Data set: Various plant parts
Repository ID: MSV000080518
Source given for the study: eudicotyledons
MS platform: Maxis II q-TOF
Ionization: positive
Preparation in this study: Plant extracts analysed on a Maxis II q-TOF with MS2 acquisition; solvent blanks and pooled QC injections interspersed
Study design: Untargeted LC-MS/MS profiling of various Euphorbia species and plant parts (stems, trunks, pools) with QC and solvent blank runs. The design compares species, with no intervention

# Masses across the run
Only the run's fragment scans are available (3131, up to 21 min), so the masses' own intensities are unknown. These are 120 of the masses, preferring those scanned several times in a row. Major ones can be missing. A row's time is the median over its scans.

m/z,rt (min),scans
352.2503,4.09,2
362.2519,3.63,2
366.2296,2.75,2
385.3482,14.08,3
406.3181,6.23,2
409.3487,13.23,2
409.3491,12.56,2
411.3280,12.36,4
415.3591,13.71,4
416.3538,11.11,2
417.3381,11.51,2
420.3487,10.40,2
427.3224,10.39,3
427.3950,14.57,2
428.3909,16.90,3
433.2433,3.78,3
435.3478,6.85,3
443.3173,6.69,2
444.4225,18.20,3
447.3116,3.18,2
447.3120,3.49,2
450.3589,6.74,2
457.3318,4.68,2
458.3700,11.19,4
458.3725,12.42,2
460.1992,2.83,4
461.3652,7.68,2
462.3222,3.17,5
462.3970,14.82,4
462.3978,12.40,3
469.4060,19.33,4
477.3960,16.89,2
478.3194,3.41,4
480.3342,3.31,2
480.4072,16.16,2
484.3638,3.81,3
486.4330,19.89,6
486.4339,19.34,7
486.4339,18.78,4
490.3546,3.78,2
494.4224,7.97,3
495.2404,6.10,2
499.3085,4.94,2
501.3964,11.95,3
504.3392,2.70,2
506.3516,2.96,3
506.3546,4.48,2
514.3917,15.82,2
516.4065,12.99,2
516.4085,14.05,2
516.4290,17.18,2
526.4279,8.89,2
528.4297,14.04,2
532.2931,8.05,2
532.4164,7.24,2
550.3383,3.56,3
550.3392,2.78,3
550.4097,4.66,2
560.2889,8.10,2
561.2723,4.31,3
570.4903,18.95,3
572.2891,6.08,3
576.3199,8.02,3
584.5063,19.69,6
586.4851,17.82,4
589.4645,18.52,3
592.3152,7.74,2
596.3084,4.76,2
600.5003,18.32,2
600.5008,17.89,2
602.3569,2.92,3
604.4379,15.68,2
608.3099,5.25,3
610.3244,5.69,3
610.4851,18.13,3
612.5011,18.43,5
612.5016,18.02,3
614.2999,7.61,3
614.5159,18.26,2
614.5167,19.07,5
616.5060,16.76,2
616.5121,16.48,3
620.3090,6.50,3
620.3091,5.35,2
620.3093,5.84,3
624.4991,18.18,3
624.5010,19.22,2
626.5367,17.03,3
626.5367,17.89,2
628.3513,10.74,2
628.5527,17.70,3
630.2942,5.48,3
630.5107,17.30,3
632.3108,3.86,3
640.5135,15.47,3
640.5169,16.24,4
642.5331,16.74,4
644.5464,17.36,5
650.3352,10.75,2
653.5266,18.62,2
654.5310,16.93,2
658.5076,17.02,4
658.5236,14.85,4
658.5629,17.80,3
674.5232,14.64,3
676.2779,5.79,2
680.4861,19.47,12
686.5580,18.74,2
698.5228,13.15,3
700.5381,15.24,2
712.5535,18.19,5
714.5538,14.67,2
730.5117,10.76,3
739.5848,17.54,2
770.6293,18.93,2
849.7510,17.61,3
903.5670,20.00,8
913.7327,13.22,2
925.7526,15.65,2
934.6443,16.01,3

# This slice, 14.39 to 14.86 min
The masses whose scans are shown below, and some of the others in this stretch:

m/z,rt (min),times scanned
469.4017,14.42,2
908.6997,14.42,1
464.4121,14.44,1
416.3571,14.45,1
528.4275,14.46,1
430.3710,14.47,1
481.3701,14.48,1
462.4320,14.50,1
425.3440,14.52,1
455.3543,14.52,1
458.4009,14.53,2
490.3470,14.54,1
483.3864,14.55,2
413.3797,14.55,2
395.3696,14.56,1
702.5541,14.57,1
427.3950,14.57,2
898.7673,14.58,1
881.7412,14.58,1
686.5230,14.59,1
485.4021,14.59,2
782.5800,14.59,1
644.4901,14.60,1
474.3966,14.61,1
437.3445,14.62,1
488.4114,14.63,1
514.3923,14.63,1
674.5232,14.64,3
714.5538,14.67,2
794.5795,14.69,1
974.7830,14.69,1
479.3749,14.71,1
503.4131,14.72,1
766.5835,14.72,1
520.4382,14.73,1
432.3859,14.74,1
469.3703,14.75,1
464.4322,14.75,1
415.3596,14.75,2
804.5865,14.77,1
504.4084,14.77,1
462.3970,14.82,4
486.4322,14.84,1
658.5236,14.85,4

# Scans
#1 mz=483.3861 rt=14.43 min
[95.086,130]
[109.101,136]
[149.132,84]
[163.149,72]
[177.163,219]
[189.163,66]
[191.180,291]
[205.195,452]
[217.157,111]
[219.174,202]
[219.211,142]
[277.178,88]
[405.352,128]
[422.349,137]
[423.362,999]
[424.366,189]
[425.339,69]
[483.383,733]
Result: Likely formula C32H50O3 ([M+H]+, ion C32H51O3+). Likely class: Prenol lipids.
Peak formulas, by exact mass: 95.086 = C7H11+; 109.101 = C8H13+; 177.163 = C13H21+; 205.195 = C15H25+; 217.157 = C15H21O+; 219.174 = C15H23O+; 219.211 = C16H27+; 405.352 = C30H45+ (C2H6O3 lost); 423.362 = C30H47O+ (C2H4O2 lost); 425.339 = C29H45O2+ (C3H6O lost); 483.383 = C32H51O3+ (precursor)

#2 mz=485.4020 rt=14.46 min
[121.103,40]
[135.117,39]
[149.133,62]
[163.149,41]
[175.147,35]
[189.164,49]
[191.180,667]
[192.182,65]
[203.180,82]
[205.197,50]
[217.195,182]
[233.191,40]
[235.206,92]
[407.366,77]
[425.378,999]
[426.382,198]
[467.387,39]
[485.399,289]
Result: Likely formula C32H52O3 ([M+H]+, ion C32H53O3+).
Peak formulas, by exact mass: 217.195 = C16H25+; 235.206 = C16H27O+; 407.366 = C30H47+ (C2H6O3 lost); 425.378 = C30H49O+ (C2H4O2 lost); 485.399 = C32H53O3+ (precursor)

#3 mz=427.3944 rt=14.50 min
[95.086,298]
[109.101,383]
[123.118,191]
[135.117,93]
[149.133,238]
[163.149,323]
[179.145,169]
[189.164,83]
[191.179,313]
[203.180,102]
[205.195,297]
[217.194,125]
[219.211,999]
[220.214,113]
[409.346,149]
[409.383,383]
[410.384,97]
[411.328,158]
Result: Likely formula C30H50O ([M+H]+, ion C30H51O+).
Peak formulas, by exact mass: 95.086 = C7H11+; 109.101 = C8H13+; 205.195 = C15H25+; 219.211 = C16H27+; 409.383 = C30H49+ (H2O lost)

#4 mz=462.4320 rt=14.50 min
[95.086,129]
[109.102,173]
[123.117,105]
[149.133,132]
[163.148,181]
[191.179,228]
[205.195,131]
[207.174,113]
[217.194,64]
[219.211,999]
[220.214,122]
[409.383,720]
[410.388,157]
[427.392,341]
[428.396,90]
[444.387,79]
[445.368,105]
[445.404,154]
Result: Likely formula C30H52O2 ([M+NH4]+, ion C30H56NO2+).
Peak formulas, by exact mass: 95.086 = C7H11+; 109.102 = C8H13+; 205.195 = C15H25+; 207.174 = C14H23O+; 217.194 = C16H25+; 219.211 = C16H27+; 409.383 = C30H49+ (2 H2O + NH3 lost); 427.392 = C30H51O+ (H2O + NH3 lost); 445.404 = C30H53O2+ (NH3 lost)

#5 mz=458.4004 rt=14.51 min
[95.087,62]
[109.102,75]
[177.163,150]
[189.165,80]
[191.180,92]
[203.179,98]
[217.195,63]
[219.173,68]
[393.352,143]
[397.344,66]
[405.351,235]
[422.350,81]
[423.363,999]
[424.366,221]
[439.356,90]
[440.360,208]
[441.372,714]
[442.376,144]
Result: Likely formula C30H48O2 ([M+NH4]+, ion C30H52NO2+).
Peak formulas, by exact mass: 109.102 = C8H13+; 177.163 = C13H21+; 217.195 = C16H25+; 219.173 = C15H23O+; 393.352 = C29H45+; 405.351 = C30H45+ (2 H2O + NH3 lost); 423.363 = C30H47O+ (H2O + NH3 lost); 441.372 = C30H49O2+ (NH3 lost)

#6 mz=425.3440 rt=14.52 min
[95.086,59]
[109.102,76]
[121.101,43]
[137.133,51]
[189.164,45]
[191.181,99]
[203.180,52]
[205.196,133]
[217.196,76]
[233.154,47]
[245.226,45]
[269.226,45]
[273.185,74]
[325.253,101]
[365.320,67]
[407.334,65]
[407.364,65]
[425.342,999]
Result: The ion is C29H45O2+.
Peak formulas, by exact mass: 95.086 = C7H11+; 109.102 = C8H13+; 137.133 = C10H17+; 205.196 = C15H25+; 217.196 = C16H25+; 233.154 = C15H21O2+ (C14H24 lost); 245.226 = C18H29+ (C11H16O2 lost); 269.226 = C20H29+ (C9H16O2 lost); 273.185 = C18H25O2+ (C11H20 lost); 325.253 = C23H33O+ (C6H12O lost); 365.320 = C27H41+ (C2H4O2 lost); 425.342 = C29H45O2+ (precursor)

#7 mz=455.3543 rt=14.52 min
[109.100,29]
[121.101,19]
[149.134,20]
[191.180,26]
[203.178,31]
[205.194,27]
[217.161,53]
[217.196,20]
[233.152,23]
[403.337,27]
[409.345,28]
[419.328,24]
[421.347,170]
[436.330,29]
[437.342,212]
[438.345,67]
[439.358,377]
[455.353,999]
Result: The ion is C30H47O3+.

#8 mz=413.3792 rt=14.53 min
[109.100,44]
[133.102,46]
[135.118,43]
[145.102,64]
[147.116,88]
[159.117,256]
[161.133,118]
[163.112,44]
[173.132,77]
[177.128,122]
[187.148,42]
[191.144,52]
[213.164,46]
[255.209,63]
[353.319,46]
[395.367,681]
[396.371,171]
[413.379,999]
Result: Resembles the [M+H-H2O]+ spectrum of 7alpha-Hydroxycholesterol (CC(C)CCCC(C)C1CCC2C3C(O)C=C4CC(O)CCC4(C)C3CCC12C, m/z 385.3465); the precursor differs by +C2H4. Ion formula C29H49O+. The link is tentative.
Peak formulas, by exact mass: 109.100 = C8H13+; 145.102 = C11H13+; 147.116 = C11H15+; 159.117 = C12H15+; 163.112 = C11H15O+; 173.132 = C13H17+; 177.128 = C12H17O+; 187.148 = C14H19+; 213.164 = C16H21+; 255.209 = C19H27+ (C10H22O lost); 353.319 = C26H41+ (C3H8O lost); 395.367 = C29H47+ (H2O lost); 413.379 = C29H49O+ (precursor)

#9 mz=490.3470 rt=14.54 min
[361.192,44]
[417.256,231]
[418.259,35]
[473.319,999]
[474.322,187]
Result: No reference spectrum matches. Formula candidates: C28H48N3O2S+ 0.16. Neutral losses: NH3 to 473.319.

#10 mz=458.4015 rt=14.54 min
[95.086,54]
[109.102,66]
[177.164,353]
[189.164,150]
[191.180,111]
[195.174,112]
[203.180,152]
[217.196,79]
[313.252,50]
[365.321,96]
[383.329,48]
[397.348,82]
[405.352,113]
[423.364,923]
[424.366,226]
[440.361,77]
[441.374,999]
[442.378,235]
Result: The ion is C30H52NO2+.
Peak formulas, by exact mass: 95.086 = C7H11+; 109.102 = C8H13+; 177.164 = C13H21+; 195.174 = C13H23O+; 217.196 = C16H25+; 313.252 = C22H33O+ (C8H19NO lost); 365.321 = C27H41+; 383.329 = C27H43O+ (C3H9NO lost); 397.348 = C28H45O+ (C2H7NO lost); 405.352 = C30H45+ (2 H2O + NH3 lost); 423.364 = C30H47O+ (H2O + NH3 lost); 441.374 = C30H49O2+ (NH3 lost)

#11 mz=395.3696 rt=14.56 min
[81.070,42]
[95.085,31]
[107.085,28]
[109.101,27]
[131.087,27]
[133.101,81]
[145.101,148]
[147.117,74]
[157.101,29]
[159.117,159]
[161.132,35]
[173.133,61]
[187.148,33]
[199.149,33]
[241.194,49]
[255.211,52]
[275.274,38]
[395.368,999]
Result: Ion formula probably C29H47+. Likely class: Steroids and steroid derivatives.
Peak formulas, by exact mass: 81.070 = C6H9+; 95.085 = C7H11+; 107.085 = C8H11+; 109.101 = C8H13+; 145.101 = C11H13+; 147.117 = C11H15+; 157.101 = C12H13+; 159.117 = C12H15+; 173.133 = C13H17+; 187.148 = C14H19+; 199.149 = C15H19+ (C14H28 lost); 241.194 = C18H25+ (C11H22 lost); 255.211 = C19H27+ (C10H20 lost); 275.274 = C20H35+ (C9H12 lost); 395.368 = C29H47+ (precursor)
Chance of each structure: Ikshusterol, CCC(CCC(C)C1CCC2C3C(O)C=C4CC(O)CCC4(C)C3CCC12C)C(C)C as [M+H-2H2O]+ 19%; Stigmast-4-ene-3,6-diol, CCC(CCC(C)C1CCC2C3CC(O)C4=CC(O)CCC4(C)C3CCC12C)C(C)C as [M+H-2H2O]+ 4%; CCC(CCC(C)C1CCC2C3C=CC4=CC=CCC4(C)C3CCC12C)C(C)C as [M+H]+ 4%; other 73%

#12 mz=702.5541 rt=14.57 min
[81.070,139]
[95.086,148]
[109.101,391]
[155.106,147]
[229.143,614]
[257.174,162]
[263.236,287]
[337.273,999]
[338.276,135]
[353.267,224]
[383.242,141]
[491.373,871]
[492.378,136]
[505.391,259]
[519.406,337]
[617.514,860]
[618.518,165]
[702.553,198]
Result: Ion formula probably C39H76NO9+.
Peak formulas, by exact mass: 81.070 = C6H9+; 95.086 = C7H11+; 109.101 = C8H13+; 155.106 = C9H15O2+; 229.143 = C12H21O4+; 257.174 = C14H25O4+; 263.236 = C18H31O+; 337.273 = C21H37O3+; 353.267 = C21H37O4+; 383.242 = C21H35O6+; 702.553 = C39H76NO9+ (precursor)

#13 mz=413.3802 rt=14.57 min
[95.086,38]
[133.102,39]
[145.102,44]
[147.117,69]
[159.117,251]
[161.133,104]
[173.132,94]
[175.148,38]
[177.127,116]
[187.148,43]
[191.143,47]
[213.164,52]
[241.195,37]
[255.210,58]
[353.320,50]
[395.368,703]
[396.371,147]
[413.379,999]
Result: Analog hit: 7alpha-Hydroxycholesterol | CC(C)CCCC(C)C1CCC2C3C(O)C=C4CC(O)CCC4(C)C3CCC12C | [M+H-H2O]+ | delta +28.0313 | +C2H4. That gives C29H49O+.
Peak formulas, by exact mass: 95.086 = C7H11+; 145.102 = C11H13+; 147.117 = C11H15+; 159.117 = C12H15+; 173.132 = C13H17+; 177.127 = C12H17O+; 187.148 = C14H19+; 191.143 = C13H19O+; 213.164 = C16H21+; 241.195 = C18H25+ (C11H24O lost); 255.210 = C19H27+ (C10H22O lost); 353.320 = C26H41+ (C3H8O lost); 395.368 = C29H47+ (H2O lost); 413.379 = C29H49O+ (precursor)

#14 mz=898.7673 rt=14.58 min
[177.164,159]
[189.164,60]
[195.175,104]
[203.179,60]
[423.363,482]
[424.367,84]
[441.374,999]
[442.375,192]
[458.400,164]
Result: Ion formula probably C60H100NO4+. Another ion of the same compound would help confirm this.
Peak formulas, by exact mass: 177.164 = C13H21+; 195.175 = C13H23O+; 423.363 = C30H47O+; 441.374 = C30H49O2+; 458.400 = C30H52NO2+

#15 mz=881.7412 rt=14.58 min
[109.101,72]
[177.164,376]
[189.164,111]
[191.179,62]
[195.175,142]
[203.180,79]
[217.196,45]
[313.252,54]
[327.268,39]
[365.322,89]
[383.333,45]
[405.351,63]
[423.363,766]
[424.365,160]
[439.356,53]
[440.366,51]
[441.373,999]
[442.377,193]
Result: The ion is C60H97O4+.
Peak formulas, by exact mass: 109.101 = C8H13+; 177.164 = C13H21+; 195.175 = C13H23O+; 217.196 = C16H25+; 313.252 = C22H33O+; 365.322 = C27H41+; 383.333 = C27H43O+; 405.351 = C30H45+; 423.363 = C30H47O+; 439.356 = C30H47O2+; 441.373 = C30H49O2+

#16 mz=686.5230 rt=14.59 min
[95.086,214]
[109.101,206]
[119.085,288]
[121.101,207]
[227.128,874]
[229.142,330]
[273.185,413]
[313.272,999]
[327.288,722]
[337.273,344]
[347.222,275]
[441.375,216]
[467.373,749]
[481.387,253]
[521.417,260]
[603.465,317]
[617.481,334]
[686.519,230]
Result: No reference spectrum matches. Formula candidates: C38H72NO9+ 0.62. Top candidate: [M+H]+ of C38H71NO9. Under C38H72NO9+: fragments: 603.465 C37H63O6+, 521.417 C32H57O5+, 481.387 C29H53O5+, 467.373 C28H51O5+, 347.222 C21H31O4+, 337.273 C21H37O3+, 327.288 C20H39O3+, 313.272 C19H37O3+, 273.185 C18H25O2+, 229.142 C12H21O4+, 227.128 C12H19O4+, 119.085 C9H11+, 109.101 C8H13+, 95.086 C7H11+.

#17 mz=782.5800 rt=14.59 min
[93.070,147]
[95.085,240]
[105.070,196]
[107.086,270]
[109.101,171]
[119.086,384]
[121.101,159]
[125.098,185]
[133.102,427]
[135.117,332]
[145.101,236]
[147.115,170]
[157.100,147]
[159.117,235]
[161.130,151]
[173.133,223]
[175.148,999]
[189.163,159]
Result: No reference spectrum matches. Formula: undetermined. Fragments with one fitting formula: 173.133 C13H17+, 159.117 C12H15+, 145.101 C11H13+, 119.086 C9H11+, 109.101 C8H13+, 107.086 C8H11+, 105.070 C8H9+, 95.085 C7H11+, 93.070 C7H9+.

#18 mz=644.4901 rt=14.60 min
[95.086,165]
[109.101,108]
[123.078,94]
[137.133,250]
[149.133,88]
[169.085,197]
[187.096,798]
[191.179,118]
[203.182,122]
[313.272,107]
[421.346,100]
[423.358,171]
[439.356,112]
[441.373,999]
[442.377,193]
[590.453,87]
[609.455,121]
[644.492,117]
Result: Likely formula C39H62O6 ([M+NH4]+, ion C39H66NO6+). Likely class: Prenol lipids.
Peak formulas, by exact mass: 95.086 = C7H11+; 109.101 = C8H13+; 137.133 = C10H17+; 169.085 = C9H13O3+; 187.096 = C9H15O4+; 313.272 = C19H37O3+; 421.346 = C30H45O+; 439.356 = C30H47O2+; 441.373 = C30H49O2+; 644.492 = C39H66NO6+ (precursor)

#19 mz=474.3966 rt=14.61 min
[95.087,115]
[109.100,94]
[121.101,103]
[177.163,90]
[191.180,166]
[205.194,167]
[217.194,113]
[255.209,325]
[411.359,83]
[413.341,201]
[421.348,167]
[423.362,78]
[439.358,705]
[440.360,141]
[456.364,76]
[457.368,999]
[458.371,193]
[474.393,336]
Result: Likely formula C30H48O3 ([M+NH4]+, ion C30H52NO3+).
Peak formulas, by exact mass: 177.163 = C13H21+; 205.194 = C15H25+; 217.194 = C16H25+; 413.341 = C28H45O2+ (C2H7NO lost); 421.348 = C30H45O+ (2 H2O + NH3 lost); 439.358 = C30H47O2+ (H2O + NH3 lost); 457.368 = C30H49O3+ (NH3 lost); 474.393 = C30H52NO3+ (precursor)

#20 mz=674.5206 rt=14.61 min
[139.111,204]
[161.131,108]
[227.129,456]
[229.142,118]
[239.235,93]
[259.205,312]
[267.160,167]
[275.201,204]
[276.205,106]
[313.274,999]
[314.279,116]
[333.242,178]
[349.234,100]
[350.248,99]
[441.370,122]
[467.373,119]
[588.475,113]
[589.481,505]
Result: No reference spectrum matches. Formula: undetermined.

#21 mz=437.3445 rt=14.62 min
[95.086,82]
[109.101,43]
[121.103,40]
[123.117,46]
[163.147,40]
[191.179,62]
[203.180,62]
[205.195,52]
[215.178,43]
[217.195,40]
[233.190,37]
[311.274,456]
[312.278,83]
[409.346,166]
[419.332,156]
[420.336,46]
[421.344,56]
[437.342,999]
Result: Ion formula probably C30H45O2+. May be an in-source fragment.
Peak formulas, by exact mass: 95.086 = C7H11+; 109.101 = C8H13+; 205.195 = C15H25+; 217.195 = C16H25+; 233.190 = C16H25O+; 311.274 = C23H35+ (C7H10O2 lost); 409.346 = C29H45O+ (CO lost); 419.332 = C30H43O+ (H2O lost); 437.342 = C30H45O2+ (precursor)

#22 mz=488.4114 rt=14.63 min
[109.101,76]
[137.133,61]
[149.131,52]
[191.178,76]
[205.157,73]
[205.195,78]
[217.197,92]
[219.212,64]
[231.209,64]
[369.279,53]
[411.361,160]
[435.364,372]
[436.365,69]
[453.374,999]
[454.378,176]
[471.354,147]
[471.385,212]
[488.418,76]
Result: Likely formula C31H50O3 ([M+NH4]+, ion C31H54NO3+).
Peak formulas, by exact mass: 109.101 = C8H13+; 137.133 = C10H17+; 205.195 = C15H25+; 219.212 = C16H27+; 411.361 = C29H47O+ (C2H7NO2 lost); 435.364 = C31H47O+ (2 H2O + NH3 lost); 453.374 = C31H49O2+ (H2O + NH3 lost); 471.385 = C31H51O3+ (NH3 lost)

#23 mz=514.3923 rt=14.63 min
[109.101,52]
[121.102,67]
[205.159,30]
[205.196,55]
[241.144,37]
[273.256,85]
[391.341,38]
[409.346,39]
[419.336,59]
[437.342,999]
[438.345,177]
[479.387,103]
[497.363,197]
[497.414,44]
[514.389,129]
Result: Likely formula C32H48O4 ([M+NH4]+, ion C32H52NO4+).
Peak formulas, by exact mass: 109.101 = C8H13+; 205.196 = C15H25+; 273.256 = C20H33+; 437.342 = C30H45O2+ (C2H7NO2 lost); 497.363 = C32H49O4+ (NH3 lost); 514.389 = C32H52NO4+ (precursor)
Chance of each structure for C32H48O4 [M+NH4]+: CC(=O)OC1CCC2(C)C(CCC3(C)C2CC=C2C4CC5(C)CC(OC5=O)C4(C)CCC23C)C1(C)C 10%; CC(=O)OC1CCC2(C)C(CCC3(C)C2CCC2C4=C(C(C)C)C(=O)C(=O)C4(C)CCC23C)C1(C)C 5%; CC(=O)OC1CCC2(C)C(CCC3(C)C2CCC2C4=C(C(C)C)C(=O)CC4(C=O)CCC23C)C1(C)C 4%; other 81%

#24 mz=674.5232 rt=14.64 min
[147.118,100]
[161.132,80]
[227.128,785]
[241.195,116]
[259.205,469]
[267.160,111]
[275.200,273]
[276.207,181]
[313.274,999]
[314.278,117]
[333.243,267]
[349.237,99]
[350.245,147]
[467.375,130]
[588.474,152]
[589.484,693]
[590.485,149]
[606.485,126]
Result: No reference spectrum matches. Formula: undetermined.

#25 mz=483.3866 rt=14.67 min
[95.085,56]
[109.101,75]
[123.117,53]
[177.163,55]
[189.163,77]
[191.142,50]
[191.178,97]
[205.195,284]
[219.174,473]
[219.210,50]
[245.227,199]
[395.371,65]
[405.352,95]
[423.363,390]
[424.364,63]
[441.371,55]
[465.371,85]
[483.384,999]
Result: Likely formula C32H50O3 ([M+H]+, ion C32H51O3+).
Peak formulas, by exact mass: 95.085 = C7H11+; 109.101 = C8H13+; 177.163 = C13H21+; 191.142 = C13H19O+; 205.195 = C15H25+; 219.174 = C15H23O+; 219.210 = C16H27+; 245.227 = C18H29+; 405.352 = C30H45+ (C2H6O3 lost); 423.363 = C30H47O+ (C2H4O2 lost); 441.371 = C30H49O2+ (C2H2O lost); 465.371 = C32H49O2+ (H2O lost); 483.384 = C32H51O3+ (precursor)

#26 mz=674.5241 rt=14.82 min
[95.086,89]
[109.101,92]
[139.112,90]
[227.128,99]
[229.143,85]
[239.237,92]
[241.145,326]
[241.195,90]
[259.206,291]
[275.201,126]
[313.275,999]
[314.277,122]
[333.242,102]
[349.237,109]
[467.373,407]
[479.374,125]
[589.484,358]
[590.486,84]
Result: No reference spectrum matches. Formula: undetermined. Fragments with one fitting formula: 139.112 C9H15O+, 109.101 C8H13+, 95.086 C7H11+.

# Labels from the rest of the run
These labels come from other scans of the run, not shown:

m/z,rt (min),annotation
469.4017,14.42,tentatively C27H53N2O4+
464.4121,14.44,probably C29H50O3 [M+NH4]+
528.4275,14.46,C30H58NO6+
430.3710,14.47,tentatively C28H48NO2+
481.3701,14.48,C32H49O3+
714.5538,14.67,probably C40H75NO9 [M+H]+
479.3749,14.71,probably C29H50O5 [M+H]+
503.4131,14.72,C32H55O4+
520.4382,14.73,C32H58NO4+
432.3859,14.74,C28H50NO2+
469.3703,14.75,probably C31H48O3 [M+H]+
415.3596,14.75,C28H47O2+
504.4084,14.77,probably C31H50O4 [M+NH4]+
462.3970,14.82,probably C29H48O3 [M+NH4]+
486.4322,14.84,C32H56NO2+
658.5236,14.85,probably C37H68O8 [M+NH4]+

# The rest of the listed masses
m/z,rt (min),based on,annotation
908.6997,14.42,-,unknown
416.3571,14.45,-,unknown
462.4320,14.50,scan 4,probably C30H52O2 [M+NH4]+
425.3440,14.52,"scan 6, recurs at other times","C29H45O2+ (perhaps background, or a peak's tail)"
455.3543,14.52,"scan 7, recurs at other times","probably C30H47O3+ (perhaps background, or a peak's tail)"
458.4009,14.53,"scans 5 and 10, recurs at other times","probably C30H48O2 [M+NH4]+ (perhaps background, or a peak's tail)"
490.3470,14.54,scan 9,unknown
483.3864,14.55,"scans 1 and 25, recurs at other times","probably C32H50O3 [M+H]+ (perhaps background, or a peak's tail)"
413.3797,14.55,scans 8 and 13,C29H49O+
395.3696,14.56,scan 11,tentatively C29H47+
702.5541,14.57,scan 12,tentatively C39H76NO9+
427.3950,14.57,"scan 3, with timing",probably [M+H-H2O]+ of the molecule that gives 462.4320 (C30H52O2)
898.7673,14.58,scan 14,tentatively C60H100NO4+
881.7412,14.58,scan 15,C60H97O4+
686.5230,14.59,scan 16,unknown
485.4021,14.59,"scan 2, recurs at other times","probably C32H52O3 [M+H]+ (perhaps background, or a peak's tail)"
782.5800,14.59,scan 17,unknown
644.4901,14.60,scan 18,probably C39H62O6 [M+NH4]+
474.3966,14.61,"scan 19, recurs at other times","probably C30H48O3 [M+NH4]+ (perhaps background, or a peak's tail)"
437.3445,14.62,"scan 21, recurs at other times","tentatively C30H45O2+ (perhaps background, or a peak's tail)"
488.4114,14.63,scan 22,probably C31H50O3 [M+NH4]+
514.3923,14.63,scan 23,probably C32H48O4 [M+NH4]+
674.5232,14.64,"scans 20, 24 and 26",unknown
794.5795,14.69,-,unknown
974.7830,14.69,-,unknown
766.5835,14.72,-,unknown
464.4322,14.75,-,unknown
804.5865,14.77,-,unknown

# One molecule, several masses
- At 14.50 min, 2 masses probably come from one molecule, C30H52O2: 462.4320 [M+NH4]+ and 427.3950 [M+H-H2O]+.